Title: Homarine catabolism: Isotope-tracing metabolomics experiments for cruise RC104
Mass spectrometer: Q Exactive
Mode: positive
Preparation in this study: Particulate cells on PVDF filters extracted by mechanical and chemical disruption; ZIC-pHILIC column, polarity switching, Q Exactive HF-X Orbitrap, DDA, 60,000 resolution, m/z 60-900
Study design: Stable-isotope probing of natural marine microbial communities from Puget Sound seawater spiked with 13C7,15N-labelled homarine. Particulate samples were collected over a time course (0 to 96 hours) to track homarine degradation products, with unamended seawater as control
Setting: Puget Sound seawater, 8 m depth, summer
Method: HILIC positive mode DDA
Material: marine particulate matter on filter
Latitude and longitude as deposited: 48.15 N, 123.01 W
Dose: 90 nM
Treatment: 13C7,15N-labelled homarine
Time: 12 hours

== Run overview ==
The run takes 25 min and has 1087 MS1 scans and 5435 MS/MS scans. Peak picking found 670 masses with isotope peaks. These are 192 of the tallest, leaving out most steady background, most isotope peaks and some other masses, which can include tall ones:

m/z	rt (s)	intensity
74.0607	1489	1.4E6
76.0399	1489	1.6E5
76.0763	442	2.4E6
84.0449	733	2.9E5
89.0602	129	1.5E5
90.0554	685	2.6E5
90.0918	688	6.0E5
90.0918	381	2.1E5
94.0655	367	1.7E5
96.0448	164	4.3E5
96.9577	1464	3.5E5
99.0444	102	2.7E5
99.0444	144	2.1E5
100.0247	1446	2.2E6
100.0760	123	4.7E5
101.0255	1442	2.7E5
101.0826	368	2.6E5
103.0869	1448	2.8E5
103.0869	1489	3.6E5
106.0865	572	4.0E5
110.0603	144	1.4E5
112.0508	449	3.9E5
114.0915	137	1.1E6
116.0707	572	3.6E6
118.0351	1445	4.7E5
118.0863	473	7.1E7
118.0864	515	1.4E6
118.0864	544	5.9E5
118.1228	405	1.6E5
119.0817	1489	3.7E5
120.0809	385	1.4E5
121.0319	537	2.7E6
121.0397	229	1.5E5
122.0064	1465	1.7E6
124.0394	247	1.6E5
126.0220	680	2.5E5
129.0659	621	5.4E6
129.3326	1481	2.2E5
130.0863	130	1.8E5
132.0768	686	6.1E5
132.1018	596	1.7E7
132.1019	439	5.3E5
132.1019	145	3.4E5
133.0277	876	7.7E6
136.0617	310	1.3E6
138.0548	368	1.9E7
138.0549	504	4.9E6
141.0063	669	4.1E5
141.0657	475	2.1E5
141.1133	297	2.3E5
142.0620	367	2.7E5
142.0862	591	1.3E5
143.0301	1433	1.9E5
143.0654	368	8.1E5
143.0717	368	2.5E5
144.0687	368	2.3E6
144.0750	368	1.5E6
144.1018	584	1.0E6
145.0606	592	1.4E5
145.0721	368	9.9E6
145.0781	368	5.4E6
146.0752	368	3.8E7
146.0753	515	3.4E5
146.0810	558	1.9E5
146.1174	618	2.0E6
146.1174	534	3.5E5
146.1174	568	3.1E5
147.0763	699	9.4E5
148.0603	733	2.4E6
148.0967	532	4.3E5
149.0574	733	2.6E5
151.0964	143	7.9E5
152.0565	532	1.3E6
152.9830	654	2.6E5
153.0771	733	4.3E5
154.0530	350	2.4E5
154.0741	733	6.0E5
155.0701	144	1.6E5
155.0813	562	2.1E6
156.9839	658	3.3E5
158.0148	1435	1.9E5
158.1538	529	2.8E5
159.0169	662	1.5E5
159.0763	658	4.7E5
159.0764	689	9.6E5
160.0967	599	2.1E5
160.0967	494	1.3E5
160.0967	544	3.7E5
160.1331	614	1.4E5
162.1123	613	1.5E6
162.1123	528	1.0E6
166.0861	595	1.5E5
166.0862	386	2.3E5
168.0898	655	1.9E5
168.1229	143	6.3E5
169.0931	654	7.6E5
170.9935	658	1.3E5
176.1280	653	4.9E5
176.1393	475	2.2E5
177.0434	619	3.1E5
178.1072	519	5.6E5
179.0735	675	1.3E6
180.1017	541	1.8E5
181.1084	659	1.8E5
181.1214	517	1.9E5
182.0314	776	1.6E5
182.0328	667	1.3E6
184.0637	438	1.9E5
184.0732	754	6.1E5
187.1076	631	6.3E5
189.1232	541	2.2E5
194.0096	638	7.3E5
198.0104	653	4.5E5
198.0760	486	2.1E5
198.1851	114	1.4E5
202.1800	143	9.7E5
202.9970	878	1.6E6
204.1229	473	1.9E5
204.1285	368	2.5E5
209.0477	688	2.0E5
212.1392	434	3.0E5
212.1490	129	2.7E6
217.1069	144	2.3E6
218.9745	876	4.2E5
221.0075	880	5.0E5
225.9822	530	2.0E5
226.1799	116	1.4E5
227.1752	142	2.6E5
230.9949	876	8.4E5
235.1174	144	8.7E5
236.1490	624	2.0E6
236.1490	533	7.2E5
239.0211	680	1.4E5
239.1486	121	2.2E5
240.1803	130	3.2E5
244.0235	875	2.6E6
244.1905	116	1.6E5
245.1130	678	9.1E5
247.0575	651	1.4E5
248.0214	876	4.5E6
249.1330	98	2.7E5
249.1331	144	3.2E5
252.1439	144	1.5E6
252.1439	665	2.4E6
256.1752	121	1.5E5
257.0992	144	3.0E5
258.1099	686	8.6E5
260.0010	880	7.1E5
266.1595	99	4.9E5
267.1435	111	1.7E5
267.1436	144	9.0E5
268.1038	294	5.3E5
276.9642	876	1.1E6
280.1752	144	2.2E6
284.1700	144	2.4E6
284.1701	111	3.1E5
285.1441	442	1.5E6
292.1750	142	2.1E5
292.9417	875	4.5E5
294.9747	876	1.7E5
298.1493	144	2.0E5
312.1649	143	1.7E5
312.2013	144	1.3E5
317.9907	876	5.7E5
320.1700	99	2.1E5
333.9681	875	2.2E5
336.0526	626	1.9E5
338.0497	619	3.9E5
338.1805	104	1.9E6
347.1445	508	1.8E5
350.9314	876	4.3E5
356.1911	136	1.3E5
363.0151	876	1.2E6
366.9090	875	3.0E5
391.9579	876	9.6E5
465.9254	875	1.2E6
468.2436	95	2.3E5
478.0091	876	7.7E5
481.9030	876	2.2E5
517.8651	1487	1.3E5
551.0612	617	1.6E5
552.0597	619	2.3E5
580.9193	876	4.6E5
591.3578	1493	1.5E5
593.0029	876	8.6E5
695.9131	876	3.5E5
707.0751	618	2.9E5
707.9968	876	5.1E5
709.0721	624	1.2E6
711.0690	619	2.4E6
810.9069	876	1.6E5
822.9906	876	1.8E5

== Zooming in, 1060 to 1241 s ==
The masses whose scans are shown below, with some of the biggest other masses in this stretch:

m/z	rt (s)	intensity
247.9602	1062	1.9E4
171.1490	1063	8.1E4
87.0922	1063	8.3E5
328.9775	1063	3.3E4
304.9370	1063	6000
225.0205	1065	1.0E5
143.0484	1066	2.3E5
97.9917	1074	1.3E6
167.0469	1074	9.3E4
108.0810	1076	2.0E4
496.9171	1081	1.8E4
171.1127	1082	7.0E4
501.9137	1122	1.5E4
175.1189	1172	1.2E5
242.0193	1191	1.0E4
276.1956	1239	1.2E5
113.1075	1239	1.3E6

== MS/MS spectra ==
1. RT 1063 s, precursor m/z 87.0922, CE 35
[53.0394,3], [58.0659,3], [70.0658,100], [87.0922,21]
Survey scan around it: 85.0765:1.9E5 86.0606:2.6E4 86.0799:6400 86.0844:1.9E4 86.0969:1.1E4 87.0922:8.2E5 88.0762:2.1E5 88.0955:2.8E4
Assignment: C4H11N2+; most likely C4H10N2 as [M+H]+. No structure assigned.
Fragment ions:
  87.0922 C4H11N2+ precursor
  70.0658 C4H8N+ loss of NH3
Possible structures for C4H10N2 [M+H]+ (probability):
  2-methylprop-1-ene-1,1-diamine, CC(C)=C(N)N (0.11)
  1-imino-2-methylpropan-2-amine, CC(C)(N)C=N (0.04)
  but-3-ene-1,1-diamine, C=CCC(N)N (0.04)
  2-(methylideneamino)propan-2-amine, C=NC(C)(C)N (0.04)
  pyrrolidin-3-amine, NC1CCNC1 (0.03)
  other (0.74)

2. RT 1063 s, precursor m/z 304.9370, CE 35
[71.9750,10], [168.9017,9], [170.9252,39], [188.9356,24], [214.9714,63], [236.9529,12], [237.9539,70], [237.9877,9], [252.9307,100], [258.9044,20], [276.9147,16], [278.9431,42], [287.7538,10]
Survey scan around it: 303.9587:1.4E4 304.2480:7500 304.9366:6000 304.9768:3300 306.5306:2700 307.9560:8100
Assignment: Reads as inorganic or metal-containing ion.

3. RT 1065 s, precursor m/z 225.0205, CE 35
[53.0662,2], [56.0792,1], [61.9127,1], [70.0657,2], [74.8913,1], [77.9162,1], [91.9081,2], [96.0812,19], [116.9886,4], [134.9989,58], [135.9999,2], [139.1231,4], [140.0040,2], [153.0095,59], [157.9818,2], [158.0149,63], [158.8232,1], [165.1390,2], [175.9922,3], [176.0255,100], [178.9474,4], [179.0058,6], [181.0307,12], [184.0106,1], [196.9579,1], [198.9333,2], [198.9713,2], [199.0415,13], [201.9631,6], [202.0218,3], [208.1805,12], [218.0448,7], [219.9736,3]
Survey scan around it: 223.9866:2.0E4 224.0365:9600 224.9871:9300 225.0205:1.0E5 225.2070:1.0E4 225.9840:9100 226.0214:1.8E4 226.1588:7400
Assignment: Precursor loses CO2 to 181.0307. Formula: undetermined. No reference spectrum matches.

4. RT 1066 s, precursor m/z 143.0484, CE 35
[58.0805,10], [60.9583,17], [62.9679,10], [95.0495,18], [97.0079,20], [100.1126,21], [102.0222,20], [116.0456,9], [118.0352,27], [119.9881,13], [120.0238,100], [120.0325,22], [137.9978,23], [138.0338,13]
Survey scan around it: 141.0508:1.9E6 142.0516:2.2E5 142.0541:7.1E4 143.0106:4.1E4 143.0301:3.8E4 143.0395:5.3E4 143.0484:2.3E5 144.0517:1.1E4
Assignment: Precursor loses C2H6O to 97.0079. Fragments with one fitting formula: 95.0495 C6H7O+. Formula: undetermined. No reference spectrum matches.

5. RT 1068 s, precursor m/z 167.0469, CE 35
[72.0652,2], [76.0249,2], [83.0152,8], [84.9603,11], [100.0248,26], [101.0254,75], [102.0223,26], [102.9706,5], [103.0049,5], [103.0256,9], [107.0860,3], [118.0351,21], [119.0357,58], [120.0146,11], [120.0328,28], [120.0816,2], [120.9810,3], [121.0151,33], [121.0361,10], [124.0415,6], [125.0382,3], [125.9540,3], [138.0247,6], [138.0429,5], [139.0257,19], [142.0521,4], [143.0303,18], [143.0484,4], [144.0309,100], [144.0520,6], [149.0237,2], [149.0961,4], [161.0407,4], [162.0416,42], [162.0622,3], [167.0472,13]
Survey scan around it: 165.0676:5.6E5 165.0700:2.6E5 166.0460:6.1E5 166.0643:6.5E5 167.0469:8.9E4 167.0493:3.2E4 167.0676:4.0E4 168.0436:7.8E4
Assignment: Formula: undetermined. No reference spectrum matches.

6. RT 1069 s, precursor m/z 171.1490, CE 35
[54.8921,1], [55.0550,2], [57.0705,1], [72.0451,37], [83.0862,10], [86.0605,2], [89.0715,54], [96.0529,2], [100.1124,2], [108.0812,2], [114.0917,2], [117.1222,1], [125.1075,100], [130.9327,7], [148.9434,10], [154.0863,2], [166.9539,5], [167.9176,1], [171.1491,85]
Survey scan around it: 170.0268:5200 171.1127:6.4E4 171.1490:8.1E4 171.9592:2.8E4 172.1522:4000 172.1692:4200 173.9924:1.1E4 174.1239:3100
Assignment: C9H19N2O+; most likely C9H18N2O as [M+H]+. No structure assigned. A better scan would help confirm this.
Fragment ions:
  171.1491 C9H19N2O+ precursor
  125.1075 C7H13N2+ loss of C2H6O
  89.0715 C3H9N2O+ loss of C6H10
  83.0862 C6H11+ loss of C3H8N2O
  72.0451 C3H6NO+ loss of C6H13N
Possible structures for C9H18N2O [M+H]+ (probability):
  3-Cyclohexyl-1,1-dimethylurea, CN(C)C(=O)NC1CCCCC1 (0.14)
  other (0.86)

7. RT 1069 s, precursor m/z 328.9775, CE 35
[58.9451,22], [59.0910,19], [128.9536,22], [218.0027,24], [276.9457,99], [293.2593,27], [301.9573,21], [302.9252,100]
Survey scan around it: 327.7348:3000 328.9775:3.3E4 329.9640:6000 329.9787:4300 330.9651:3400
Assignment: Reads as inorganic or metal-containing ion.

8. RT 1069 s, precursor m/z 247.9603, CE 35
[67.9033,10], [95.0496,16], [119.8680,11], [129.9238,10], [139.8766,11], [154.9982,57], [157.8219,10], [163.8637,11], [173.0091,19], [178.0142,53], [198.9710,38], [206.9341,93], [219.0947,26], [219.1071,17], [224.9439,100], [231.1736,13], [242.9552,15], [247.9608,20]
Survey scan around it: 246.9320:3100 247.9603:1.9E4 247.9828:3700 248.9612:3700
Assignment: Reads as inorganic or metal-containing ion. A better scan would help confirm this.

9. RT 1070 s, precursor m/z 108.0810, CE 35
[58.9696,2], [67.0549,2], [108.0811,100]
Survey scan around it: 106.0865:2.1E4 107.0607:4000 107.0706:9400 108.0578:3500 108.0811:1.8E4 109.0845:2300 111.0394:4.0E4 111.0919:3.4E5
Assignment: Tentative composition C7H10N+. Possibly formed in the source.
Fragment ions:
  108.0811 C7H10N+ precursor
  67.0549 C5H7+ loss of C2H3N

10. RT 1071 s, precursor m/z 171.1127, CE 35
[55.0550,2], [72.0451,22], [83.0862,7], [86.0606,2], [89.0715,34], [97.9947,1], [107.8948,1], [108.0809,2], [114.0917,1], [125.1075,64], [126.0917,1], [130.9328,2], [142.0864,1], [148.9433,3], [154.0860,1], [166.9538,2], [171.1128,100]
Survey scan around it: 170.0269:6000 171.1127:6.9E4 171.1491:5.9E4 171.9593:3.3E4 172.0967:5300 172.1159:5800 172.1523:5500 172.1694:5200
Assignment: C8H15N2O2+; most likely C8H14N2O2 as [M+H]+. No structure assigned. Class: Carboxylic acids and derivatives. The spectrum may be mixed.
Fragment ions:
  171.1128 C8H15N2O2+ precursor
  125.1075 C7H13N2+ loss of CH2O2
  89.0715 C3H9N2O+ loss of C5H6O
  83.0862 C6H11+ loss of C2H4N2O2
  72.0451 C3H6NO+ loss of C5H9NO

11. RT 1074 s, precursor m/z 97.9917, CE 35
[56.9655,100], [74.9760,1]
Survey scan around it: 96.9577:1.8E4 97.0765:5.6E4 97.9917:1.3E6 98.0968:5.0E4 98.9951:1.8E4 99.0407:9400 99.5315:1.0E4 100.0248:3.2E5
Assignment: Reads as inorganic or metal-containing ion. A better scan would help confirm this.

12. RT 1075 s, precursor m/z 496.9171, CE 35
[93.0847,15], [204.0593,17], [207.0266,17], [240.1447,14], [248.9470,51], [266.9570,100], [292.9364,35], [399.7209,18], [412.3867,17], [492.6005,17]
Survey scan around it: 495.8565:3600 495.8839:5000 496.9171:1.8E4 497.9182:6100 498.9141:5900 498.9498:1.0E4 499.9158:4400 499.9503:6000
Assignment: Reads as inorganic or metal-containing ion.

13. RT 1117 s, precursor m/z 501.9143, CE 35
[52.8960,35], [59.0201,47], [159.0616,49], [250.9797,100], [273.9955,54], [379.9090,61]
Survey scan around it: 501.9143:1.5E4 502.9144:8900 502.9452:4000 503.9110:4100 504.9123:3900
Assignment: Reads as inorganic or metal-containing ion. A better scan would help confirm this.

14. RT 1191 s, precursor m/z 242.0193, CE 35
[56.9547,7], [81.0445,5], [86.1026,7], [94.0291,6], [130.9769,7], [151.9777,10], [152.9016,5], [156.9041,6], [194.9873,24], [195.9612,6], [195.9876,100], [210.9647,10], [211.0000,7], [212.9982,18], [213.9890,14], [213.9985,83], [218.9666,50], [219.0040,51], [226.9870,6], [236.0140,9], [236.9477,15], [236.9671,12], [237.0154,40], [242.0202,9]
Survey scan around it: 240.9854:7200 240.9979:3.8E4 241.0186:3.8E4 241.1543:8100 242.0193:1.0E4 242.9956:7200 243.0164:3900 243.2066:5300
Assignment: Precursor loses C2H4 to 213.9890. Fragments with one fitting formula: 94.0291 C5H4NO+. Formula: undetermined. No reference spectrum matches.

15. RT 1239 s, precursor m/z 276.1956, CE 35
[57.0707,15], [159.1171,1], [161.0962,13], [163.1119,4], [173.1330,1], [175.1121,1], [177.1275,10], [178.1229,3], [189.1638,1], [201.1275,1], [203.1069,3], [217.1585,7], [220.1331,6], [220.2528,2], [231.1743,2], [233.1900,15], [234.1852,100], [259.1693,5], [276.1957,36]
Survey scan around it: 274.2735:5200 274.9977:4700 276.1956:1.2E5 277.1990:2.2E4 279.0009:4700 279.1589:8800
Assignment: The ion is C17H26NO2+.
Fragment ions:
  276.1957 C17H26NO2+ precursor
  259.1693 C17H23O2+ loss of NH3
  234.1852 C15H24NO+ loss of C2H2O
  233.1900 C16H25O+ loss of HNCO
  220.1331 C13H18NO2+ loss of C4H8
  217.1585 C15H21O+ loss of C2H5NO
  177.1275 C12H17O+ loss of C5H9NO
  161.0962 C11H13O+
  57.0707 C4H9+
Possible structures for C17H25NO2 [M+H]+ (probability):
  CC(C)(C)c1cc(C2CC(=O)N2)cc(C(C)(C)C)c1O (in silico) (0.10)
  3-(3,5-ditert-butyl-2-hydroxyphenyl)prop-2-enamide, CC(C)(C)c1cc(C=CC(N)=O)c(O)c(C(C)(C)C)c1 (0.03)
  other (0.87)

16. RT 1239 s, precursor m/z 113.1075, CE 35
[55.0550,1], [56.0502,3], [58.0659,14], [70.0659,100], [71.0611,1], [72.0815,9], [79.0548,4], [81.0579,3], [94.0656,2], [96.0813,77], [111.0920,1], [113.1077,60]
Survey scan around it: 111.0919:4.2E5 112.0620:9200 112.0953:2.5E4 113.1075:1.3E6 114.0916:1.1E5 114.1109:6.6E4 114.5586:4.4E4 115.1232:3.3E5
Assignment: C6H13N2+; most likely C6H12N2 as [M+H]+. No structure assigned.
Fragment ions:
  113.1077 C6H13N2+ precursor
  96.0813 C6H10N+ loss of NH3
  72.0815 C4H10N+ loss of C2H3N
  70.0659 C4H8N+ loss of C2H5N
  58.0659 C3H8N+ loss of C3H5N

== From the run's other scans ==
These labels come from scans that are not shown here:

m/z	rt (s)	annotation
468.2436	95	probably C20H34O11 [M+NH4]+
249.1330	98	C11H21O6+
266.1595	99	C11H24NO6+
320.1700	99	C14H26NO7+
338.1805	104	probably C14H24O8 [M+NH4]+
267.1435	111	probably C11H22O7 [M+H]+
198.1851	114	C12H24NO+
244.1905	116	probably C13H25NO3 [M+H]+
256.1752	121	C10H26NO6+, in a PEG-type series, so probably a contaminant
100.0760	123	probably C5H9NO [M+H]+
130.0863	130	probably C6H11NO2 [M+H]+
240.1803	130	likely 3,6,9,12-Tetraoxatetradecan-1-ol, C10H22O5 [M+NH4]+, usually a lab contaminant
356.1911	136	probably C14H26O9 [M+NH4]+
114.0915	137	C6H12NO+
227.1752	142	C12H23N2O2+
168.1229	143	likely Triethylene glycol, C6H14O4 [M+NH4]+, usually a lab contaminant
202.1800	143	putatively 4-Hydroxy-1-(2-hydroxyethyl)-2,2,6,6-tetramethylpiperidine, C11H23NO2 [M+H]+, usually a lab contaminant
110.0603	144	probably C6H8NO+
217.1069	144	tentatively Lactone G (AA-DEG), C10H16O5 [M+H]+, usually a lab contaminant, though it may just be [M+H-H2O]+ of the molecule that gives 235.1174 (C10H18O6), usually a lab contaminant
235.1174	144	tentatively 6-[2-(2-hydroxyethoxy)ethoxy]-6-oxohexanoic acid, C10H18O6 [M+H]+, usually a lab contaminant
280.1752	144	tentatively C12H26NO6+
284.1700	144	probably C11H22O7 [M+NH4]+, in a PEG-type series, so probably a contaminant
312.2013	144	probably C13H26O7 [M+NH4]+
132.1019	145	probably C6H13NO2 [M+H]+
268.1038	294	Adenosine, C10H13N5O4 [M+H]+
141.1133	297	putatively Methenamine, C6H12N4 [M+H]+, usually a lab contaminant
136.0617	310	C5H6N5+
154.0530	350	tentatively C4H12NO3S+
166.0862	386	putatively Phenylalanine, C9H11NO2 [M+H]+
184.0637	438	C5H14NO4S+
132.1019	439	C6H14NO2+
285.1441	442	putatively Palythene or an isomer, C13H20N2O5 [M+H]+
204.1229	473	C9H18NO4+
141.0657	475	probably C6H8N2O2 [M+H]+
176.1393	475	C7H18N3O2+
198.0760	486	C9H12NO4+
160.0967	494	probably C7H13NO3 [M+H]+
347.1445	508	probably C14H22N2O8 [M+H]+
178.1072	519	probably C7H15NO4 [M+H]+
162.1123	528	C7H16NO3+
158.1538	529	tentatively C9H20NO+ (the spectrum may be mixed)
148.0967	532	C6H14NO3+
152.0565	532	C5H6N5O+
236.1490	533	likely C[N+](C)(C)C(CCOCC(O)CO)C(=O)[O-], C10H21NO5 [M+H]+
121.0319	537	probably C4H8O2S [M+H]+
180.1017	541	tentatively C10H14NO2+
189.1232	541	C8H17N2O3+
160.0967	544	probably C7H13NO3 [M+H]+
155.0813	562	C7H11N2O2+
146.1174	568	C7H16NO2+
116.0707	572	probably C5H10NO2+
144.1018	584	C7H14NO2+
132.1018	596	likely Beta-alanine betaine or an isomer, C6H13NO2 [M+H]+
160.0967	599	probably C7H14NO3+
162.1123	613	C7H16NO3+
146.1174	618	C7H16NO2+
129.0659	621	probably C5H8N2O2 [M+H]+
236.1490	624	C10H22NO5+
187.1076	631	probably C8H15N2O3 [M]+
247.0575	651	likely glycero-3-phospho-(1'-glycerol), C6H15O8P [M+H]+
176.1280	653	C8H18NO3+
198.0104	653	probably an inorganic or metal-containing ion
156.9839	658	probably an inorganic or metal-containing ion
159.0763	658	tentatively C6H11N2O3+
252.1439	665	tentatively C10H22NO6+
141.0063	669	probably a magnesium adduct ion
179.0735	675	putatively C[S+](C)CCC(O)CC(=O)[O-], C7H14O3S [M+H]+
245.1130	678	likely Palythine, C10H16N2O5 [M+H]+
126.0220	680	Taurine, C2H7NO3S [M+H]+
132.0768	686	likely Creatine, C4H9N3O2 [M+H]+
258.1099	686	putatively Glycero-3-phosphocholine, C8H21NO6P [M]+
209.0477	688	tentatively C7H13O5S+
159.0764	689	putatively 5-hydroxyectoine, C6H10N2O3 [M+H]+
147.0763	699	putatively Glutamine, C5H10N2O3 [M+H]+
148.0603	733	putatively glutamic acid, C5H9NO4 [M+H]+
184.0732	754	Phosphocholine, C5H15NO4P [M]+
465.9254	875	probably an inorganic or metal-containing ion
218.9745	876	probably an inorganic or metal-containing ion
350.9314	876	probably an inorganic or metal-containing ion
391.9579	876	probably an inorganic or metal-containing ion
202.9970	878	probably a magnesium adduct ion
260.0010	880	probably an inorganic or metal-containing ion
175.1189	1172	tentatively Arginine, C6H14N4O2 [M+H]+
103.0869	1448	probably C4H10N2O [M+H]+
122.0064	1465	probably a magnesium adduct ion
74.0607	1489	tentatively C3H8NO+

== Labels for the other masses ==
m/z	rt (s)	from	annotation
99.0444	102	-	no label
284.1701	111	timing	probably [M+NH4]+ of the molecule that gives 267.1435 (C11H22O7)
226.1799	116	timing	probably [M+H-H2O]+ of the molecule that gives 244.1905 (C13H25NO3)
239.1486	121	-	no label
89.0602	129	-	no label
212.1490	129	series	likely an ethoxylated polymer, in a series with steps of C2H4O
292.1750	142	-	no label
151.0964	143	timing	probably [M+H]+ of the molecule that gives 168.1229 (likely Triethylene glycol), usually a lab contaminant
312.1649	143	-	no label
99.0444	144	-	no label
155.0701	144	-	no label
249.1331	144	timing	probably [M+H-H2O]+ of the molecule that gives 284.1700 (C11H22O7), in a PEG-type series, so probably a contaminant
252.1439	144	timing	probably [M+NH4]+ of the molecule that gives 235.1174 (C10H18O6), usually a lab contaminant
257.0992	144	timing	probably [M+Na]+ of the molecule that gives 235.1174 (C10H18O6), usually a lab contaminant
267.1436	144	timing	probably [M+H]+ of the molecule that gives 284.1700 (C11H22O7), in a PEG-type series, so probably a contaminant
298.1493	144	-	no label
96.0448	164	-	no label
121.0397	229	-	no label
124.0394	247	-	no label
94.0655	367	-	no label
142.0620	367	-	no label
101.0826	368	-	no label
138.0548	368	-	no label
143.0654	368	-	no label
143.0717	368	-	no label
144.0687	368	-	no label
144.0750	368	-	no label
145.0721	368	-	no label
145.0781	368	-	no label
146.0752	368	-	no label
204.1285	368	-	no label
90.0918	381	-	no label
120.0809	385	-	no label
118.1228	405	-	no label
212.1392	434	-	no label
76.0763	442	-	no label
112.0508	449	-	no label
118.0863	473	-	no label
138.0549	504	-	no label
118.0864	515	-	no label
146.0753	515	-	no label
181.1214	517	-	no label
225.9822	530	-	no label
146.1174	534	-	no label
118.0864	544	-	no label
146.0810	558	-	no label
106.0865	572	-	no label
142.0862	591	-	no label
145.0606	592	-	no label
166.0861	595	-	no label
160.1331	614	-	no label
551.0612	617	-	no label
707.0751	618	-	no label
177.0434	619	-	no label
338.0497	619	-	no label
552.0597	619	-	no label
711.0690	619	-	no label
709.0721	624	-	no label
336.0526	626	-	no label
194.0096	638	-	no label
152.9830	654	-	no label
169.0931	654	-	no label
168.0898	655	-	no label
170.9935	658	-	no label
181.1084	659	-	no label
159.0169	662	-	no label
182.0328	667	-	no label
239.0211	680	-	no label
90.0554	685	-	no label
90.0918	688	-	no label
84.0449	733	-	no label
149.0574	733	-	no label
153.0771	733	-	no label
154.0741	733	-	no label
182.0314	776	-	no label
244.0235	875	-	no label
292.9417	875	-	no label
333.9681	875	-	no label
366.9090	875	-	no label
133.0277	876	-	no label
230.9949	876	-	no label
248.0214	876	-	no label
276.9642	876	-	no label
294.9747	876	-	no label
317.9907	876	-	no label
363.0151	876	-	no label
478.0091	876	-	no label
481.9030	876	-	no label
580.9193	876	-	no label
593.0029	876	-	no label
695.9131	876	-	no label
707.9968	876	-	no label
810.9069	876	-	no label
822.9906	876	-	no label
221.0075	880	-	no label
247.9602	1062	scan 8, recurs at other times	probably an inorganic or metal-containing ion (perhaps background, or a peak's tail)
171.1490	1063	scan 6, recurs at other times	probably C9H18N2O [M+H]+ (perhaps background, or a peak's tail)
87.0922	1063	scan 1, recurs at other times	probably C4H10N2 [M+H]+ (perhaps background, or a peak's tail)
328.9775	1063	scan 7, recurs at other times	probably an inorganic or metal-containing ion (perhaps background, or a peak's tail)
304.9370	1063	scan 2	probably an inorganic or metal-containing ion
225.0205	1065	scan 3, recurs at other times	no label (perhaps background, or a peak's tail)
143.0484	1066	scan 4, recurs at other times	no label (perhaps background, or a peak's tail)
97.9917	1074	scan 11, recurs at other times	probably an inorganic or metal-containing ion (perhaps background, or a peak's tail)
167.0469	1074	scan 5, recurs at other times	no label (perhaps background, or a peak's tail)
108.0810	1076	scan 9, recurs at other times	tentatively C7H10N+ (perhaps background, or a peak's tail)
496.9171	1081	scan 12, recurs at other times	probably an inorganic or metal-containing ion (perhaps background, or a peak's tail)
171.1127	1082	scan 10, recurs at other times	probably C8H14N2O2 [M+H]+ (the spectrum may be mixed) (perhaps background, or a peak's tail)
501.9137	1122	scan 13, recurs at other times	probably an inorganic or metal-containing ion (perhaps background, or a peak's tail)
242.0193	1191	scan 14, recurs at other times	no label (perhaps background, or a peak's tail)
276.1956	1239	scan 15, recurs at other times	C17H26NO2+ (perhaps background, or a peak's tail)
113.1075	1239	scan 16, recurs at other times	probably C6H12N2 [M+H]+ (perhaps background, or a peak's tail)
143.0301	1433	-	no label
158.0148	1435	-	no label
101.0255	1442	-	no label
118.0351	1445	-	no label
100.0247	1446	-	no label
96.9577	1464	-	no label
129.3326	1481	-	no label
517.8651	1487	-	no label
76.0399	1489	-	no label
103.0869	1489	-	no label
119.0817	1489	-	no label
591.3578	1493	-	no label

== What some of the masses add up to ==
- At 111 s, 2 masses probably come from one molecule, C11H22O7: 267.1435 [M+H]+ and 284.1701 [M+NH4]+.
- At 116 s, 2 masses probably come from one molecule, C13H25NO3: 244.1905 [M+H]+ and 226.1799 [M+H-H2O]+.
- At 143 s, 2 masses probably come from one molecule, likely Triethylene glycol (C6H14O4), usually a lab contaminant: 168.1229 [M+NH4]+ and 151.0964 [M+H]+.
- At 144 s, 3 masses probably come from one molecule, tentatively 6-[2-(2-hydroxyethoxy)ethoxy]-6-oxohexanoic acid (C10H18O6), usually a lab contaminant: 235.1174 [M+H]+, 257.0992 [M+Na]+ and 252.1439 [M+NH4]+.
- At 144 s, 3 masses probably come from one molecule, C11H22O7, in a PEG-type series, so probably a contaminant: 284.1700 [M+NH4]+, 267.1436 [M+H]+ and 249.1331 [M+H-H2O]+.